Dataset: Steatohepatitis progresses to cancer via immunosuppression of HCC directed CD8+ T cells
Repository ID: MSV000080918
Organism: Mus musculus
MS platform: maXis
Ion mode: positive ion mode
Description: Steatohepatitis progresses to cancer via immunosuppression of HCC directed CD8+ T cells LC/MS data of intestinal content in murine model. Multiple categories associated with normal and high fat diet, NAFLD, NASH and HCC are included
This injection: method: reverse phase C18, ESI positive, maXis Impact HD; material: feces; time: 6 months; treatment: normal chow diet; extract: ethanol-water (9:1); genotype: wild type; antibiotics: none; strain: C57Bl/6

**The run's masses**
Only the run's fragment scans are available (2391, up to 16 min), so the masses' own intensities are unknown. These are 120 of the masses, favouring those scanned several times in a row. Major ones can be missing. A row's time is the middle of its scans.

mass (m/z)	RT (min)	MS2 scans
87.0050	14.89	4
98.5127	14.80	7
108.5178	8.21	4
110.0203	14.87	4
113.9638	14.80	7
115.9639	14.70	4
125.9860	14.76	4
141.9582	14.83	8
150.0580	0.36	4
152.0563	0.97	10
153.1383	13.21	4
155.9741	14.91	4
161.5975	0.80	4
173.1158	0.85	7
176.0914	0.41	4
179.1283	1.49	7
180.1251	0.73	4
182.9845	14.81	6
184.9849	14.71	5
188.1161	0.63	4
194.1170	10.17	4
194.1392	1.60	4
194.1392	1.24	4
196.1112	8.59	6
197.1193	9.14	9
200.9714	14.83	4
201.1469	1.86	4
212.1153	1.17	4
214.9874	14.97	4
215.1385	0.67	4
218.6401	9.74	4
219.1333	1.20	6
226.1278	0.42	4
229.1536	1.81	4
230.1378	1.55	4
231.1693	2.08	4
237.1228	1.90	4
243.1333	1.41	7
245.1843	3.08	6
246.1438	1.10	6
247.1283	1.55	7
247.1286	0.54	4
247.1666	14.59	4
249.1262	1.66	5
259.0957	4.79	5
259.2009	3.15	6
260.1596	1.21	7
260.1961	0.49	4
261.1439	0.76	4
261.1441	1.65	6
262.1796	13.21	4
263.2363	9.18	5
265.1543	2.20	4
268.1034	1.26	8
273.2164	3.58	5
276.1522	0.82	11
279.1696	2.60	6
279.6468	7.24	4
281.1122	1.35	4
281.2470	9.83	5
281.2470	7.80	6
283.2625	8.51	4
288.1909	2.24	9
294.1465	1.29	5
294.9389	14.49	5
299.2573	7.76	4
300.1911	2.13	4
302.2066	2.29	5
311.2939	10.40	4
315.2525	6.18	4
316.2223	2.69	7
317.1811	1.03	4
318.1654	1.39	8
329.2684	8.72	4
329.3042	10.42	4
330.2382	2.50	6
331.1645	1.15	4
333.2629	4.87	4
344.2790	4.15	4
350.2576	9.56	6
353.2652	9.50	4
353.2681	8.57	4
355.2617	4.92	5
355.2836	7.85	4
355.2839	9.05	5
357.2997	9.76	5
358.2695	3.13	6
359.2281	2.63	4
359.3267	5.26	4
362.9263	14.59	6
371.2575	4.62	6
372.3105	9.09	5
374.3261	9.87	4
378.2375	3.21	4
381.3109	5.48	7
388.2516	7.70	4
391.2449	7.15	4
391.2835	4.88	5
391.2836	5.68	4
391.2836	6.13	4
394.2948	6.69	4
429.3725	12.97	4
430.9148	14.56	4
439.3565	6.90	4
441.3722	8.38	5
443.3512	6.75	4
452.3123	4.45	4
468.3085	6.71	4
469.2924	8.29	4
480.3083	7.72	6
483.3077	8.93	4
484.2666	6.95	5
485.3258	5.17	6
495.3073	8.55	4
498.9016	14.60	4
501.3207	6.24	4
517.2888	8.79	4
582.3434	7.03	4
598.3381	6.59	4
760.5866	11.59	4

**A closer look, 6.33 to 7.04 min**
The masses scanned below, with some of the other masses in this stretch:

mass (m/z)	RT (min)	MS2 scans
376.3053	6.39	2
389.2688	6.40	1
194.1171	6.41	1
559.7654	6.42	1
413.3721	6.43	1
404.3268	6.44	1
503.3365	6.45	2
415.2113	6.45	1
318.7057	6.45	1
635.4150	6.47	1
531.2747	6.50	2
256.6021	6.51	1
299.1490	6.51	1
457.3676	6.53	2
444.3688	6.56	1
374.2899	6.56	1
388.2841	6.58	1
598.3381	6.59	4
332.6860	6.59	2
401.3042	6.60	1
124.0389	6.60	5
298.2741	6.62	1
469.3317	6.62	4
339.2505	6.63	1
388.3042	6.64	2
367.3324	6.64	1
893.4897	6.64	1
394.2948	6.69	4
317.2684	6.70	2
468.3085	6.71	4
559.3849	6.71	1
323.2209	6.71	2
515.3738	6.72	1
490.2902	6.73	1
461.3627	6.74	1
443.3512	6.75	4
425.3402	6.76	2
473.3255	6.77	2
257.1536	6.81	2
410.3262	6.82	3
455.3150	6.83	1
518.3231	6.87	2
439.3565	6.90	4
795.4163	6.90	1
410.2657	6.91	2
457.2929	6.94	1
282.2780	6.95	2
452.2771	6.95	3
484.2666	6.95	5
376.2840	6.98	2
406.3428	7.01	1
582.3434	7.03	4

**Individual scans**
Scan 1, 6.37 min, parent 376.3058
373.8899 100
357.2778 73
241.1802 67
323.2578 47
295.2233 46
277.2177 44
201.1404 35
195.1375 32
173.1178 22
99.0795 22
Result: Ion formula C20H42NO5+; adduct and structure open. This scan alone may not settle the call. Much of the strong signal is not assigned to this ion.

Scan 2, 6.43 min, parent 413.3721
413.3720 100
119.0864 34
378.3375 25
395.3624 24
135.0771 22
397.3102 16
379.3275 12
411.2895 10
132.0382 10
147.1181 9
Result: Mass differences fit H2O to 395.3624. Formula: undetermined. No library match.

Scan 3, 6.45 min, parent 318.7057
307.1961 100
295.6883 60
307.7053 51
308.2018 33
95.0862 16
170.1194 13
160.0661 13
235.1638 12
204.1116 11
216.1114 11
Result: Low-mass fragments fit 95.0862 C7H11+. Formula: undetermined. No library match.

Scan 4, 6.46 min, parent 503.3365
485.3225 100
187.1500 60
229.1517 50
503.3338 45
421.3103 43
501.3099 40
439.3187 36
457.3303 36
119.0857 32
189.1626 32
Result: Ion formula C30H47O6+; adduct and structure open.

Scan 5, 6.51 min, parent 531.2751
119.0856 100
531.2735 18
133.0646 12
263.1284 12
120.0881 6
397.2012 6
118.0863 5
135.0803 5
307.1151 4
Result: Low-mass fragments fit 119.0856 C9H11+, 118.0863 C5H12NO2+. Formula: undetermined. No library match.

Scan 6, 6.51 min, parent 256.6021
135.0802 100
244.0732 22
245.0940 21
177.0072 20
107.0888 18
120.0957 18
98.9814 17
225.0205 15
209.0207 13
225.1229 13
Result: Formula: undetermined. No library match.

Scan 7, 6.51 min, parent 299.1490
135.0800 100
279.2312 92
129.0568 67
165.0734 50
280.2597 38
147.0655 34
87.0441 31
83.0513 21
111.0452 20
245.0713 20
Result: Best ion formula, uncertain: C15H23O6+. This scan alone may not settle the call. Much of the strong signal is not assigned to this ion.

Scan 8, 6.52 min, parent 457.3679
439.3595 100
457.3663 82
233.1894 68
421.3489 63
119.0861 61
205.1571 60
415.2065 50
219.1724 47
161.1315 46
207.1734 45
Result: Likely formula C30H48O3 ([M+H]+, ion C30H49O3+). Confidence 0.81.
Assigned peaks: m/z 457.3663 C30H49O3+ (precursor) | m/z 233.1894 C16H25O+ | m/z 207.1734 C14H23O+ | m/z 205.1571 C14H21O+ | m/z 161.1315 C12H17+ | m/z 119.0861 C9H11+

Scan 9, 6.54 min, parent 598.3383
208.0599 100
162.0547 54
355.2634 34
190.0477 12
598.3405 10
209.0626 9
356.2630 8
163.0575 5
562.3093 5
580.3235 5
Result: Formula: undetermined. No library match. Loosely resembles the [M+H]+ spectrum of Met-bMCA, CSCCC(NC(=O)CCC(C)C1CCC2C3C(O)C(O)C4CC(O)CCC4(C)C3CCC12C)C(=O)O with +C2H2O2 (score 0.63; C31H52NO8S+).

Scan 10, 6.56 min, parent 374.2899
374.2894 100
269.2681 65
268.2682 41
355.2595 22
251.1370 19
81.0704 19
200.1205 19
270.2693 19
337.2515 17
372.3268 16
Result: Best ion formula, uncertain: C20H40NO5+. The call may need more than this one scan.

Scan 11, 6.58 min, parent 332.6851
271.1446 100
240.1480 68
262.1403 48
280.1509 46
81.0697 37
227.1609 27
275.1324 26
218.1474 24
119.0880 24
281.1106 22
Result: Low-mass fragments fit 81.0697 C6H9+. Formula: undetermined. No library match.

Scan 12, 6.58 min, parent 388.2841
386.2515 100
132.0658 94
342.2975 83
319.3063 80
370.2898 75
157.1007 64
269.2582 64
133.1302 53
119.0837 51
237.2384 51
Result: Best ion formula, uncertain: C24H38NO3+.

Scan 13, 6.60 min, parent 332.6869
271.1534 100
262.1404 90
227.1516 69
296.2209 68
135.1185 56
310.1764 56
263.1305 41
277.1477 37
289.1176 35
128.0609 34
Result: Formula: undetermined. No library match.

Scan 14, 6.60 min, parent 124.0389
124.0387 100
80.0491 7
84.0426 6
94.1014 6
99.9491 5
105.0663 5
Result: Likely formula C6H5NO2 ([M+H]+, ion C6H6NO2+).

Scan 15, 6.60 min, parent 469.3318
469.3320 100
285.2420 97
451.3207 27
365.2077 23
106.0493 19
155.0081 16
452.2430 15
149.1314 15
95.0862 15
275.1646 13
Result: Ion formula C30H45O4+; adduct and structure open. This scan alone may not settle the call. Confidence 0.93.
Assigned peaks: m/z 451.3207 C30H43O3+ (H2O lost) | m/z 285.2420 C17H33O3+ | m/z 275.1646 C17H23O3+ | m/z 149.1314 C11H17+ | m/z 95.0862 C7H11+

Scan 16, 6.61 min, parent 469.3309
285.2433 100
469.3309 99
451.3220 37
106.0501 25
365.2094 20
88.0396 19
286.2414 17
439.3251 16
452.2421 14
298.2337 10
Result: Ion formula C30H45O4+; adduct and structure open. This scan alone may not settle the call. Confidence 0.94.
Assigned peaks: m/z 469.3309 C30H45O4+ (precursor) | m/z 451.3220 C30H43O3+ (H2O lost) | m/z 285.2433 C17H33O3+

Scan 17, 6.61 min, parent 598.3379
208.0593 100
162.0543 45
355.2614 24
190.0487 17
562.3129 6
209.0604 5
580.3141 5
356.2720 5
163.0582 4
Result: Formula: undetermined. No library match. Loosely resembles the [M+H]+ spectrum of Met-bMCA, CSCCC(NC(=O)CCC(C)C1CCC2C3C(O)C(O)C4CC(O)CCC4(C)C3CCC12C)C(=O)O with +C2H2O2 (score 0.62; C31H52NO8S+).

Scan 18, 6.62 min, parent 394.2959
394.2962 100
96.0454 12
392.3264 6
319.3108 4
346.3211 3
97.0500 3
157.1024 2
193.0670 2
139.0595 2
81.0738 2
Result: Best ion formula, uncertain: C23H40NO4+. This scan alone may not settle the call.

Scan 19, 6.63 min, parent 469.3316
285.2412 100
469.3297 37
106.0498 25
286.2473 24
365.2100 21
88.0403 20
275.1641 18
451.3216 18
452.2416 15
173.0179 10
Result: Ion formula C30H45O4+; adduct and structure open. This scan alone may not settle the call. Confidence 0.94.
Assigned peaks: m/z 469.3297 C30H45O4+ (precursor) | m/z 451.3216 C30H43O3+ (H2O lost) | m/z 285.2412 C17H33O3+ | m/z 275.1641 C17H23O3+

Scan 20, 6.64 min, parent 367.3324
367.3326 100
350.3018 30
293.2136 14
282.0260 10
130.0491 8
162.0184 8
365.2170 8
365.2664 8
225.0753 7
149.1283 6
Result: Best ion formula, uncertain: C22H43N2O2+. This scan alone may not settle the call.

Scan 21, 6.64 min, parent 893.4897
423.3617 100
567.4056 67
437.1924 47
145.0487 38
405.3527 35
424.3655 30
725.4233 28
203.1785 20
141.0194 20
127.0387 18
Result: Best ion formula, uncertain: C47H73O16+. Confidence 0.83.
Assigned peaks: m/z 725.4233 C42H61O10+ | m/z 567.4056 C36H55O5+ | m/z 423.3617 C30H47O+ | m/z 405.3527 C30H45+ | m/z 203.1785 C15H23+ | m/z 145.0487 C6H9O4+ | m/z 127.0387 C6H7O3+
Chance of each structure for C47H72O16 [M+H]+: Soyasaponin gamma-A, CC1=C(O)C(=O)CC(OC2CC(C)(C)CC3C4=CCC5C6(C)CCC(OC7OC(C(=O)O)C(O)C(O)C7OC7OCC(O)C(O)C7O)C(C)(CO)C6CCC5(C)C4(C)CCC23C)O1: 0.31 | not listed: 0.69

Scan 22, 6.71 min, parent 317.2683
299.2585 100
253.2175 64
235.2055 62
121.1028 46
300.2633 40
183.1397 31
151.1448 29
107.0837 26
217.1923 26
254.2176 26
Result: Ion formula C18H37O4+; adduct and structure open. Much of the strong signal is not assigned to this ion.

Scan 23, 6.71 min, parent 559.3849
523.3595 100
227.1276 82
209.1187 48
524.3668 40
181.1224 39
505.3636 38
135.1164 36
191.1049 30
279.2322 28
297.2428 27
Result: Low-mass fragments fit 135.1164 C10H15+. Formula: undetermined. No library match.

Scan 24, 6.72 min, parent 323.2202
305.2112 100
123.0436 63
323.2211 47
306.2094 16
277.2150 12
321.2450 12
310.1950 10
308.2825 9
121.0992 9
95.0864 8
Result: Likely formula C19H30O4 ([M+H]+, ion C19H31O4+). Confidence 0.75.
Assigned peaks: m/z 323.2211 C19H31O4+ (precursor) | m/z 305.2112 C19H29O3+ (H2O lost) | m/z 277.2150 C18H29O2+ (CH2O2 lost) | m/z 123.0436 C7H7O2+

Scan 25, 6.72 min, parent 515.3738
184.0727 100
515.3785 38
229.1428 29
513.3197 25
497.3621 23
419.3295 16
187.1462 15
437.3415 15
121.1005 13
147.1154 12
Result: Mass differences fit H2O to 497.3621. Low-mass fragments fit 121.1005 C9H13+. Formula: undetermined. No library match.

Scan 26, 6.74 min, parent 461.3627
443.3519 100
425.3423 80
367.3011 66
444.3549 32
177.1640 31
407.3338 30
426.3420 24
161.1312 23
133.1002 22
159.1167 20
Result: Ion formula C29H49O4+; adduct and structure open. Confidence 1.00.
Assigned peaks: m/z 443.3519 C29H47O3+ (H2O lost) | m/z 425.3423 C29H45O2+ (2 H2O lost) | m/z 367.3011 C26H39O+ | m/z 177.1640 C13H21+ | m/z 161.1312 C12H17+ | m/z 159.1167 C12H15+ | m/z 133.1002 C10H13+

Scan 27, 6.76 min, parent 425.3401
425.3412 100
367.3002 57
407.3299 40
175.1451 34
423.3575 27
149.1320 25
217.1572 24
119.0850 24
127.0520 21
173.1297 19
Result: Ion formula C29H45O2+; adduct and structure open.

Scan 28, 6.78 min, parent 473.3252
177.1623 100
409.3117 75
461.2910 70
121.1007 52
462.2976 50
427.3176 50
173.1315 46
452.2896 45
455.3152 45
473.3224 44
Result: Best ion formula, uncertain: C29H45O5+. This scan alone may not settle the call.

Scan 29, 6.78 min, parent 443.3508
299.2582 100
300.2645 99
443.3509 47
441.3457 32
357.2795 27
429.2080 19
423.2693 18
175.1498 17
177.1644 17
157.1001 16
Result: Ion formula C29H47O3+; adduct and structure open. Confidence 0.91.
Assigned peaks: m/z 443.3509 C29H47O3+ (precursor) | m/z 357.2795 C24H37O2+ (C5H10O lost) | m/z 299.2582 C18H35O3+ | m/z 177.1644 C13H21+ | m/z 157.1001 C12H13+

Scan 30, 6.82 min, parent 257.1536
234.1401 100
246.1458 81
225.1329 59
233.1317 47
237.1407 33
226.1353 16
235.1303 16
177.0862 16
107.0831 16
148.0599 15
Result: Formula: undetermined. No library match.

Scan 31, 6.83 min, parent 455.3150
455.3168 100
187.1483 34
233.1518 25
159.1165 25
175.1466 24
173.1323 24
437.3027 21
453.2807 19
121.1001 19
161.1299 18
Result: Best ion formula, uncertain: C29H43O4+.

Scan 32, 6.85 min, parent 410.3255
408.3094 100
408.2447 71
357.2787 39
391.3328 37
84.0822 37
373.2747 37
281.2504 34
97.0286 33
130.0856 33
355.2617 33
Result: Best ion formula, uncertain: C24H44NO4+.

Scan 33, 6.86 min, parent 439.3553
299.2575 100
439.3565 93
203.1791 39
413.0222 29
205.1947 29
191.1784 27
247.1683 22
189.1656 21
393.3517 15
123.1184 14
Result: Ion formula C30H47O2+; adduct and structure open. This scan alone may not settle the call.

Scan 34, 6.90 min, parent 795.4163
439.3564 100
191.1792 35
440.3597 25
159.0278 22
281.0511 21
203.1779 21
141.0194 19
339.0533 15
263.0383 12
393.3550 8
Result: [M+H]+ of C41H62O15; a weak lead is Betavulgaroside IV, CC1(C)CCC2(C(=O)O)CCC3(C)C(=CCC4C5(C)CCC(OC6OC(C(=O)O)C(O)C(OC(OCC(=O)O)C(O)C(=O)O)C6O)C(C)(C)C5CCC43C)C2C1 or something close to it. Confidence 0.67.
Assigned peaks: m/z 439.3564 C30H47O2+ | m/z 339.0533 C11H15O12+ | m/z 281.0511 C9H13O10+ | m/z 263.0383 C9H11O9+ | m/z 203.1779 C15H23+ | m/z 191.1792 C14H23+ | m/z 159.0278 C6H7O5+

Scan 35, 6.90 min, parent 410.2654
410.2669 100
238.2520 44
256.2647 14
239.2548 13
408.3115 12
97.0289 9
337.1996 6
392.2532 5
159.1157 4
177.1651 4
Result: Best ion formula, uncertain: C19H41NO6P+. Confidence 0.60.
Assigned peaks: m/z 410.2669 C19H41NO6P+ (precursor) | m/z 392.2532 C19H39NO5P+ (H2O lost) | m/z 256.2647 C16H34NO+ | m/z 238.2520 C16H32N+ | m/z 159.1157 C12H15+ | m/z 97.0289 C5H5O2+

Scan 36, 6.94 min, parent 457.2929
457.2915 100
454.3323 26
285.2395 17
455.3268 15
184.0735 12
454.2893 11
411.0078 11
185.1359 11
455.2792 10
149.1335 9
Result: Formula: undetermined. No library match.

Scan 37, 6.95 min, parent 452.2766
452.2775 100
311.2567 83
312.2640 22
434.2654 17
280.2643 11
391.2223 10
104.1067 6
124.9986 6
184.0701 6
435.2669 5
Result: Ion formula C21H43NO7P+; adduct and structure open. Confidence 1.00. Class: Glycerophospholipids.
Assigned peaks: m/z 452.2775 C21H43NO7P+ (precursor) | m/z 434.2654 C21H41NO6P+ (H2O lost) | m/z 391.2223 C19H36O6P+ (C2H7NO lost) | m/z 311.2567 C19H35O3+ | m/z 280.2643 C18H34NO+ | m/z 104.1067 C5H14NO+

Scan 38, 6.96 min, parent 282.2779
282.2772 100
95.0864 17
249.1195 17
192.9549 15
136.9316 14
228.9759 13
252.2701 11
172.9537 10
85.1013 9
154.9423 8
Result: Best ion formula, uncertain: C18H36NO+.

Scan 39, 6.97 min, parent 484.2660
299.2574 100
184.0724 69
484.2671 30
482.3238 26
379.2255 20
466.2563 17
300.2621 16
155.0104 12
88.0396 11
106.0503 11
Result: Tentatively the lipid LPS 15:0 (C21H42NO9P, [M+H]+). Confidence 0.65.
Assigned peaks: m/z 484.2671 C21H43NO9P+ (precursor) | m/z 466.2563 C21H41NO8P+ (H2O lost) | m/z 379.2255 C18H36O6P+ | m/z 299.2574 C18H35O3+ | m/z 184.0724 C5H15NO4P+ | m/z 155.0104 C3H8O5P+ | m/z 106.0503 C3H8NO3+ | m/z 88.0396 C3H6NO2+

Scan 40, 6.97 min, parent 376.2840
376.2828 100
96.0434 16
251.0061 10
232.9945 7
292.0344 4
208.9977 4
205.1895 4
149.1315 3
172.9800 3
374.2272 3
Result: Best ion formula, uncertain: C23H38NO3+.

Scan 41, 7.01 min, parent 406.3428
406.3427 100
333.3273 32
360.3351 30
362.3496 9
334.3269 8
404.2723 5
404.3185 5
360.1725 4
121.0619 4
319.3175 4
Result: Likely formula C24H43N3O2 ([M+H]+, ion C24H44N3O2+). Confidence 0.89. Class: Carboxylic acids and derivatives. This scan alone may not settle the call.
Assigned peaks: m/z 406.3427 C24H44N3O2+ (precursor) | m/z 360.3351 C23H42N3+ (CH2O2 lost) | m/z 333.3273 C22H41N2+ (C2H3NO2 lost)

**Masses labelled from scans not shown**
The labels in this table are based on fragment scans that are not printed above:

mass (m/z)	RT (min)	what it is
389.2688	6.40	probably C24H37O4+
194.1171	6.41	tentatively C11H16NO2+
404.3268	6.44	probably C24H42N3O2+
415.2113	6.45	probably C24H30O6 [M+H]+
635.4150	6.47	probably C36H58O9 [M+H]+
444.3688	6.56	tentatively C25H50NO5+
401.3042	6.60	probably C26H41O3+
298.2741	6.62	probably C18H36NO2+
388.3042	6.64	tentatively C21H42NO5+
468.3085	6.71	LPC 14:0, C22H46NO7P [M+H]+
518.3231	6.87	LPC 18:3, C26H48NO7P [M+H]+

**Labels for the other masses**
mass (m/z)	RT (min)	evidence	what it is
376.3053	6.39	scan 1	probably C20H42NO5+ (the spectrum may be mixed)
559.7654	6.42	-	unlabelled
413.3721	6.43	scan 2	unlabelled
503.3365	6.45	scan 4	probably C30H47O6+
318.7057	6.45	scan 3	unlabelled
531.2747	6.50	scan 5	unlabelled
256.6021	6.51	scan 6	unlabelled
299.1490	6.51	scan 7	tentatively C15H23O6+ (the spectrum may be mixed)
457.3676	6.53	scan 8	probably C30H48O3 [M+H]+
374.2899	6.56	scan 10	tentatively C20H40NO5+
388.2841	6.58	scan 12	tentatively C24H38NO3+
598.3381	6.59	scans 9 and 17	unlabelled
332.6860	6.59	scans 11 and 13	unlabelled
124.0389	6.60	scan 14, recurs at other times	probably C6H5NO2 [M+H]+ (perhaps background, or a peak's tail)
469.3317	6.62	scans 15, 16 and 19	probably C30H45O4+
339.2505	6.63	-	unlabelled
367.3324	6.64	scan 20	tentatively C22H43N2O2+
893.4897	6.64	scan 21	tentatively C47H73O16+
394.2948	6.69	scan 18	tentatively C23H40NO4+
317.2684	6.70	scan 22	probably C18H37O4+ (the spectrum may be mixed)
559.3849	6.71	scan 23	unlabelled
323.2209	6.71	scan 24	probably C19H30O4 [M+H]+
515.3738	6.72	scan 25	unlabelled
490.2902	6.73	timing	probably [M+Na]+ of the molecule that gives 468.3085 (LPC 14:0)
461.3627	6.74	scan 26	C29H49O4+
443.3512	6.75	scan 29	C29H47O3+
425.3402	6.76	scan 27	probably C29H45O2+
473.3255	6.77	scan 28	tentatively C29H45O5+
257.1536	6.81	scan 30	unlabelled
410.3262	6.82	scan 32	tentatively C24H44NO4+
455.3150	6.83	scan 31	tentatively C29H43O4+
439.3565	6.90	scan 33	probably C30H47O2+
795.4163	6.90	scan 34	tentatively Betavulgaroside IV or an isomer, C41H62O15 [M+H]+
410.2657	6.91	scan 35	tentatively C19H41NO6P+
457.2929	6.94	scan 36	unlabelled
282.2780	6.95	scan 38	tentatively C18H36NO+
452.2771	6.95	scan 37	C21H43NO7P+
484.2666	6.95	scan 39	tentatively LPS 15:0, C21H42NO9P [M+H]+
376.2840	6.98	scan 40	tentatively C23H38NO3+
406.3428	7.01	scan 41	probably C24H43N3O2 [M+H]+
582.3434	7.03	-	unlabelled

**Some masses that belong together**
- At 6.71 min, 2 masses probably come from one molecule, LPC 14:0 (C22H46NO7P): 468.3085 [M+H]+ and 490.2902 [M+Na]+.